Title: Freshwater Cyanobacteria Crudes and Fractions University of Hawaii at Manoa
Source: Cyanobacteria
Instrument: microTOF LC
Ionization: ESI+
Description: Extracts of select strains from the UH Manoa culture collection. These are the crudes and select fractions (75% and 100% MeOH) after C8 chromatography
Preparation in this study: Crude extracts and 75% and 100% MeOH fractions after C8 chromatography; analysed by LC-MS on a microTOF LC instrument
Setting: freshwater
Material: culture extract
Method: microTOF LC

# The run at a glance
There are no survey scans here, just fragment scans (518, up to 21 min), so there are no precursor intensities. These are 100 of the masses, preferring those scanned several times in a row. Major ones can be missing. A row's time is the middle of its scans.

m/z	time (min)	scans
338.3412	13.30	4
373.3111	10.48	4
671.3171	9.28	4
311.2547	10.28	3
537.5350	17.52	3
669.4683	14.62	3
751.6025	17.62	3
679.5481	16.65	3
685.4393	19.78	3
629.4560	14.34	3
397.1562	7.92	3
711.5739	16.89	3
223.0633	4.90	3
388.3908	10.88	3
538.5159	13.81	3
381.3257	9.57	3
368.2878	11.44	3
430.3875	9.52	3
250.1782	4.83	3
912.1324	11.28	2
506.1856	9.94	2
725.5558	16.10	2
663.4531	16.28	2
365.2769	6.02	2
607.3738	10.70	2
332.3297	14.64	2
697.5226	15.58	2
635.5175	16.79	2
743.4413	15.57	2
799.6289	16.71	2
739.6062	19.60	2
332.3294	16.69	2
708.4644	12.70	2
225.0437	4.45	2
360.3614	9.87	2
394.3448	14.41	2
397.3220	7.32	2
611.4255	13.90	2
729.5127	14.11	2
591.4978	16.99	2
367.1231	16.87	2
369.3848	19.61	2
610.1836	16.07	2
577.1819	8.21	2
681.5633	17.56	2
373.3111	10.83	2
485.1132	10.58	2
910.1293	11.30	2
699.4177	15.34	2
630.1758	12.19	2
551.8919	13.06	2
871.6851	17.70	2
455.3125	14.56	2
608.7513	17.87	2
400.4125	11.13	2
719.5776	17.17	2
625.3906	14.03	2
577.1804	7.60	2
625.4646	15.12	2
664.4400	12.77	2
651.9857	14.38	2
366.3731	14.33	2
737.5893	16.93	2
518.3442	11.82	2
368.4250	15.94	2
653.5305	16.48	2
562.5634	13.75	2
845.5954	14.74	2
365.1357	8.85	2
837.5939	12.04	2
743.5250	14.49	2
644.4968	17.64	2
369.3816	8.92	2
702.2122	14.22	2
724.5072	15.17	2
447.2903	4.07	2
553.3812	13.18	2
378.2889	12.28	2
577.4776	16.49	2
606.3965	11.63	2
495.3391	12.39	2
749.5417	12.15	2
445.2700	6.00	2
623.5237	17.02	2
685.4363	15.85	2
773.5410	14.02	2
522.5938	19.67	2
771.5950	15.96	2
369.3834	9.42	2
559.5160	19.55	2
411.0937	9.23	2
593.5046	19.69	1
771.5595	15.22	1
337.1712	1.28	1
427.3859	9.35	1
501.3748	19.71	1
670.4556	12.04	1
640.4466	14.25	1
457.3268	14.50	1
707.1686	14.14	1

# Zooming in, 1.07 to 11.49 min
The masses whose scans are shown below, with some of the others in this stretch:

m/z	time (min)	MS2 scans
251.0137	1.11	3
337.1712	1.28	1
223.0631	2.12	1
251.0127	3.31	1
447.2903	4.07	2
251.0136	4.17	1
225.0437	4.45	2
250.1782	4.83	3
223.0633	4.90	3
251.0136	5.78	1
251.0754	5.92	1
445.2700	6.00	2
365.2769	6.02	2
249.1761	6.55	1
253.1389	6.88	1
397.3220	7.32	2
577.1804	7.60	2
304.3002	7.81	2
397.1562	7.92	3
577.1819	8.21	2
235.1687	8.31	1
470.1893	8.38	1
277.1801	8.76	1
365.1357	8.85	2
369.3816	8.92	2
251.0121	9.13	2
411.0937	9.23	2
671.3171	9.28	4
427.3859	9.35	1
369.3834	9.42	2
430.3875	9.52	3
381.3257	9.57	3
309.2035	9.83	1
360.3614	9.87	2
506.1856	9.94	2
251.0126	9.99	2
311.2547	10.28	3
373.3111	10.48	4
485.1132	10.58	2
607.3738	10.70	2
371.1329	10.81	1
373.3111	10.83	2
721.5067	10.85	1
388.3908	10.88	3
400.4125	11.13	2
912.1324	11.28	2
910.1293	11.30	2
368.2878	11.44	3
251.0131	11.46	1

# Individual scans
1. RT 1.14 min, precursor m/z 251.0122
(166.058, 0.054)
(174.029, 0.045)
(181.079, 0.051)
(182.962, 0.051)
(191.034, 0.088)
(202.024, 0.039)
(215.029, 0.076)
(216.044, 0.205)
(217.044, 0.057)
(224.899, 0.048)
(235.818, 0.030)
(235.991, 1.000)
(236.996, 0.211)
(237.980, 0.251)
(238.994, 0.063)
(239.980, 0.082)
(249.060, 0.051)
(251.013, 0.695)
[M+H]+ of C12H8Cl2N2, probably Bauerine B, Cn1c2cnccc2c2ccc(Cl)c(Cl)c21.
Chance of each structure for C12H8Cl2N2 [M+H]+:
Bauerine B, Cn1c2cnccc2c2ccc(Cl)c(Cl)c21 0.70
not listed 0.30
Annotated peaks:
235.991 C11H6Cl2N2+•
251.013 C12H9Cl2N2+ (precursor)

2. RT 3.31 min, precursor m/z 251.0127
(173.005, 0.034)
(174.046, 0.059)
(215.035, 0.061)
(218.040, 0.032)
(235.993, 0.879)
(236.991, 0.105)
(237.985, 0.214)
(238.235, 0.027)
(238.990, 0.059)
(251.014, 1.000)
Tentative composition C12H9Cl2N2+. Some main peaks are unassigned, so the spectrum may be mixed.

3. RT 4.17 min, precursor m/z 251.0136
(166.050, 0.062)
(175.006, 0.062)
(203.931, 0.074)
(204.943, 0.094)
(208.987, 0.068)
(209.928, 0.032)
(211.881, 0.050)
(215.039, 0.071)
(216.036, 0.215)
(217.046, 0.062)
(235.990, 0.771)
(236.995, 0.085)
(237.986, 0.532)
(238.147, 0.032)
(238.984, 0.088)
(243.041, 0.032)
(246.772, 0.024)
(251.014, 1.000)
[M+H]+ of C12H8Cl2N2, probably Bauerine B, Cn1c2cnccc2c2ccc(Cl)c(Cl)c21.

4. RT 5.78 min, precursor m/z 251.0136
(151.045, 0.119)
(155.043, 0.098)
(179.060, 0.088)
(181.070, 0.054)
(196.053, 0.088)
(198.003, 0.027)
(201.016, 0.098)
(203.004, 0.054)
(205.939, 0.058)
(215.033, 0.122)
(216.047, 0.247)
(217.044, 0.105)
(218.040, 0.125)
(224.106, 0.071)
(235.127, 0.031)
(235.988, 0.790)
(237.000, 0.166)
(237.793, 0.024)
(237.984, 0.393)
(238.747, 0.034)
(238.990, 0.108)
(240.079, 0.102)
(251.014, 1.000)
Tentative composition C12H9Cl2N2+. Some main peaks are unassigned, so the spectrum may be mixed.

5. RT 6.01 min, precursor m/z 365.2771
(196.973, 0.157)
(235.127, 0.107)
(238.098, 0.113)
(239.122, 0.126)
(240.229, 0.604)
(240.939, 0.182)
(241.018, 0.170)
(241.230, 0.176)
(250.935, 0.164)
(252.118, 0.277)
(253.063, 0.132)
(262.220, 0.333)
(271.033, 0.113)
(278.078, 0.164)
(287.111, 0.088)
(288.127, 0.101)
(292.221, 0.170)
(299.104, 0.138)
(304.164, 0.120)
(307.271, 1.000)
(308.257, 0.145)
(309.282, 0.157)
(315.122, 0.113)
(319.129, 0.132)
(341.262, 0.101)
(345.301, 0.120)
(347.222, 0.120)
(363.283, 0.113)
[M+Na]+ of C19H38N2O3: Lauramidopropyl betaine, CCCCCCCCCCCC(=O)NCCC[N+](C)(C)CC(=O)[O-], or an isomer much like it. Some main peaks are unassigned, so the spectrum may be mixed.

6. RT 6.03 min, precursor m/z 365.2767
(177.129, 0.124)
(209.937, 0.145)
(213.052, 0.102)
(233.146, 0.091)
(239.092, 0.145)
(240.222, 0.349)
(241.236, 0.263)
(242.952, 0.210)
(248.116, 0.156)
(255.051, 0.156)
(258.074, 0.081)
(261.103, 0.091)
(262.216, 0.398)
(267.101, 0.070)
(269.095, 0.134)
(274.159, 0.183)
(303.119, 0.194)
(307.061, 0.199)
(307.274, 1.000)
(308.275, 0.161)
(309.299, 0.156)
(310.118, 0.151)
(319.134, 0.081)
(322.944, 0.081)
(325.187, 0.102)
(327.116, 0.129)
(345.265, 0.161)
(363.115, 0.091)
Tentative composition C19H38N2NaO3+. A better scan would help confirm this. Some main peaks are unassigned, so the spectrum may be mixed.

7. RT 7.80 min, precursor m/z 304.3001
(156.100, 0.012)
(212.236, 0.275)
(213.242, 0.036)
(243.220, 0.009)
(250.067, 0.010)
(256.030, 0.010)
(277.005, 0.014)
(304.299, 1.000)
Tentative composition C21H38N+.

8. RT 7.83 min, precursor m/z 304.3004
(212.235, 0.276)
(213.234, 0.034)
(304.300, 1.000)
Tentative composition C21H38N+.

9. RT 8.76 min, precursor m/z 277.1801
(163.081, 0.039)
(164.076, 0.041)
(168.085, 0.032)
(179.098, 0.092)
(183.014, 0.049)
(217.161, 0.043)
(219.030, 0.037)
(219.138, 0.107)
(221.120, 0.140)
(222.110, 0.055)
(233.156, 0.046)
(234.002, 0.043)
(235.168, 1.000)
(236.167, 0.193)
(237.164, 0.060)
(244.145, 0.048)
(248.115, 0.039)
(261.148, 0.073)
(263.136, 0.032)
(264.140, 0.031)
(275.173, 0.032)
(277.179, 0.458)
Tentative composition C17H25O3+.

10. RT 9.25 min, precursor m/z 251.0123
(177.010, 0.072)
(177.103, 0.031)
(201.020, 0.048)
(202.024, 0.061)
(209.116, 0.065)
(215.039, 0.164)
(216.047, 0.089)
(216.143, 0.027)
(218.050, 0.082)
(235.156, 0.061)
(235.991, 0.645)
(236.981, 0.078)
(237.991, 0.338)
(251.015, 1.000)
Tentative composition C12H9Cl2N2+.

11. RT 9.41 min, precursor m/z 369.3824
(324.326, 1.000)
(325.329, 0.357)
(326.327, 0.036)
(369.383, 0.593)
Tentative composition C23H49N2O+. A better scan would help confirm this.
Chance of each structure for C23H48N2O [M+H]+:
Stearamidopropyl dimethylamine, CCCCCCCCCCCCCCCCCC(=O)NCCCN(C)C 0.29
N-[3-(dimethylamino)propyl]-16-methylheptadecanamide, CC(C)CCCCCCCCCCCCCCC(=O)NCCCN(C)C 0.05
not listed 0.66
Annotated peaks:
324.326 C21H42NO+ (loss of C2H7N)
369.383 C23H49N2O+ (precursor)

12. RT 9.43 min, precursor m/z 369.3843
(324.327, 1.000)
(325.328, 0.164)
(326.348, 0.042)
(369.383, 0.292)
Tentative composition C23H49N2O+.
Chance of each structure for C23H48N2O [M+H]+:
Stearamidopropyl dimethylamine, CCCCCCCCCCCCCCCCCC(=O)NCCCN(C)C 0.46
N-[3-(dimethylamino)propyl]-16-methylheptadecanamide, CC(C)CCCCCCCCCCCCCCC(=O)NCCCN(C)C 0.08
not listed 0.46
Annotated peaks:
324.327 C21H42NO+ (loss of C2H7N)
369.383 C23H49N2O+ (precursor)

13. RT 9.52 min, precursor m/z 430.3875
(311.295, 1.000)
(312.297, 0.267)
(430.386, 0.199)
[M]+ of C25H52NO4; a weak lead is bis(2-hydroxyethyl)-methyl-(2-octadecanoyloxyethyl)azanium, CCCCCCCCCCCCCCCCCC(=O)OCC[N+](C)(CCO)CCO or something close to it. A better scan would help confirm this.
Annotated peaks:
311.295 C20H39O2+ (loss of C5H13NO2)
430.386 C25H52NO4+ (precursor)

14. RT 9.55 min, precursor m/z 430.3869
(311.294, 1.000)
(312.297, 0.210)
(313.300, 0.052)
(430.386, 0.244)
[M]+ of C25H52NO4; a weak lead is bis(2-hydroxyethyl)-methyl-(2-octadecanoyloxyethyl)azanium, CCCCCCCCCCCCCCCCCC(=O)OCC[N+](C)(CCO)CCO or something close to it.
Annotated peaks:
311.294 C20H39O2+ (loss of C5H13NO2)
430.386 C25H52NO4+ (precursor)

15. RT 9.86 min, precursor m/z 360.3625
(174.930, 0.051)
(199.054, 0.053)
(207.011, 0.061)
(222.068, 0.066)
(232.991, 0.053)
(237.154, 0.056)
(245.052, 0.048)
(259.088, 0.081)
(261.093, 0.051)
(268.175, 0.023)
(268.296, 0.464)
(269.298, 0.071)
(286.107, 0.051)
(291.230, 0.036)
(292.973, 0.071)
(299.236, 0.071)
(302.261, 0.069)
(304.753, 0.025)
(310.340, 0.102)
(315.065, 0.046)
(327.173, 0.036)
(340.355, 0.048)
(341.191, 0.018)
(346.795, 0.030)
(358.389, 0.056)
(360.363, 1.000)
Tentative composition C25H46N+.

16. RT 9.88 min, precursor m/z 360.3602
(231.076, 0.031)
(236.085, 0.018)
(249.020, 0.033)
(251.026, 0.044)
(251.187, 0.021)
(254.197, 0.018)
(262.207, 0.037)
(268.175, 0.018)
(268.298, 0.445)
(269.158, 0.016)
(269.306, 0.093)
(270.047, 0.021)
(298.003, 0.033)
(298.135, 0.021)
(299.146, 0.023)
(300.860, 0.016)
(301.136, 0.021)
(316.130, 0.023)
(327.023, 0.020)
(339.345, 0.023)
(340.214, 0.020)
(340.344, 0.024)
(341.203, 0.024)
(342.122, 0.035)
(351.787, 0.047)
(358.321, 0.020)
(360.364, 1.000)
Tentative composition C25H46N+.

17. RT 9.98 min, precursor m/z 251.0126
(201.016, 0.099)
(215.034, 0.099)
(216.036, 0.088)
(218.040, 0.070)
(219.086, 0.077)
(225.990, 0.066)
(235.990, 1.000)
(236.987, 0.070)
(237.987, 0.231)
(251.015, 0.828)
Tentative composition C12H9Cl2N2+.
Chance of each structure for C12H8Cl2N2 [M+H]+:
Bauerine B, Cn1c2cnccc2c2ccc(Cl)c(Cl)c21 0.11
not listed 0.89
Annotated peaks:
235.990 C11H6Cl2N2+•
251.015 C12H9Cl2N2+ (precursor)

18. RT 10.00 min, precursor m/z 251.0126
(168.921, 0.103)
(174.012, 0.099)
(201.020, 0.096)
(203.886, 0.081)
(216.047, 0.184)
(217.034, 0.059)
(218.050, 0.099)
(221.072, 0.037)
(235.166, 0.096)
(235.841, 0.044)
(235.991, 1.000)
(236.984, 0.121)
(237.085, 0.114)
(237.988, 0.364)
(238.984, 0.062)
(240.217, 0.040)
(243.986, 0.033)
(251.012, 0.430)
[M+H]+ of C12H8Cl2N2, probably Bauerine B, Cn1c2cnccc2c2ccc(Cl)c(Cl)c21.
Chance of each structure for C12H8Cl2N2 [M+H]+:
Bauerine B, Cn1c2cnccc2c2ccc(Cl)c(Cl)c21 0.70
not listed 0.30
Annotated peaks:
235.991 C11H6Cl2N2+•
251.012 C12H9Cl2N2+ (precursor)

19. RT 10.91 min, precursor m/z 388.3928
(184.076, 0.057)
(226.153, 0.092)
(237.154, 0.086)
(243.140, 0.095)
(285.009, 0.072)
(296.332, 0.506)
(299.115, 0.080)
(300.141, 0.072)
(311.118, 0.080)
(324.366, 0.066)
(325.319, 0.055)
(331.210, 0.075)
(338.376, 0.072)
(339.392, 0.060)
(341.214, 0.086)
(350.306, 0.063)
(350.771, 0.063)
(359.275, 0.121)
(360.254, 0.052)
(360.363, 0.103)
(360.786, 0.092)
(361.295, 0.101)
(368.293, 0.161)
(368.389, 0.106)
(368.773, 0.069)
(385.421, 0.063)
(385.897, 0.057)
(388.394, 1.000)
[M]+ of C27H50N; a weak lead is N-Benzyldimethylstearyl ammonium, CCCCCCCCCCCCCCCCCC[N+](C)(C)Cc1ccccc1 or something close to it.

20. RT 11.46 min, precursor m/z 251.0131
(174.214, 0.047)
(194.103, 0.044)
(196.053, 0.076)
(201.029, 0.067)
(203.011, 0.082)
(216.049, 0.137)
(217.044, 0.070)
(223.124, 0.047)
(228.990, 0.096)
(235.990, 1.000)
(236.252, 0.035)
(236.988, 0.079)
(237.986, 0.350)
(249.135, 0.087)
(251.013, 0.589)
[M+H]+ of C12H8Cl2N2; best candidate, uncertain: Bauerine B, Cn1c2cnccc2c2ccc(Cl)c(Cl)c21.
Annotated peaks:
235.990 C11H6Cl2N2+•
251.013 C12H9Cl2N2+ (precursor)

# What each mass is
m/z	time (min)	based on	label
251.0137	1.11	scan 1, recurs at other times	likely Bauerine B, C12H8Cl2N2 [M+H]+ (perhaps background, or a peak's tail)
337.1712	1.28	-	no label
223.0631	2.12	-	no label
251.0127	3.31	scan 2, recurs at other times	tentatively C12H9Cl2N2+ (the spectrum may be mixed) (perhaps background, or a peak's tail)
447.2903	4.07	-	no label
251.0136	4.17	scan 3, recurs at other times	likely Bauerine B, C12H8Cl2N2 [M+H]+ (perhaps background, or a peak's tail)
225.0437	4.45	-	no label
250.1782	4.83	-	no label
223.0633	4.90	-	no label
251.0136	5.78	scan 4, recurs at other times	tentatively C12H9Cl2N2+ (the spectrum may be mixed) (perhaps background, or a peak's tail)
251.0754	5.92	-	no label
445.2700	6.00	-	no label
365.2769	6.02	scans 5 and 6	likely Lauramidopropyl betaine or an isomer, C19H38N2O3 [M+Na]+ (the spectrum may be mixed), usually a lab contaminant
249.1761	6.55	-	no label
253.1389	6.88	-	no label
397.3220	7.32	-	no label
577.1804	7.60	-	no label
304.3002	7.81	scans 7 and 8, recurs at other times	tentatively C21H38N+ (perhaps background, or a peak's tail)
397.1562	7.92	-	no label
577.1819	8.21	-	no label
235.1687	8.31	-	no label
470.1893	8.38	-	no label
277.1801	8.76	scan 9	tentatively C17H25O3+
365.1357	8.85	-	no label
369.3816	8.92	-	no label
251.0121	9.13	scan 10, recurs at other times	tentatively C12H9Cl2N2+ (perhaps background, or a peak's tail)
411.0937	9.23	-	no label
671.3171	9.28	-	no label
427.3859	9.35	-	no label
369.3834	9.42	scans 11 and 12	tentatively C23H49N2O+
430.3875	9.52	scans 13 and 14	tentatively bis(2-hydroxyethyl)-methyl-(2-octadecanoyloxyethyl)azanium or an isomer, C25H52NO4 [M]+, usually a lab contaminant
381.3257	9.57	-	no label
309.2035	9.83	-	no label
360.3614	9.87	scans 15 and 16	tentatively C25H46N+
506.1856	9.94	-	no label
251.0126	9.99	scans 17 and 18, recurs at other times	likely Bauerine B, C12H8Cl2N2 [M+H]+ (perhaps background, or a peak's tail)
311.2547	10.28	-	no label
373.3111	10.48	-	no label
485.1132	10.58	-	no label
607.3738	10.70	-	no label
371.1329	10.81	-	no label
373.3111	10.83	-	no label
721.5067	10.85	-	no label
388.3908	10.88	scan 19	tentatively N-Benzyldimethylstearyl ammonium or an isomer, C27H50N [M]+, usually a lab contaminant
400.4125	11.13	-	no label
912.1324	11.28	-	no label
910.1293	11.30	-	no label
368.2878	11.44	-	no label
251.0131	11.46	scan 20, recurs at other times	tentatively Bauerine B, C12H8Cl2N2 [M+H]+ (perhaps background, or a peak's tail)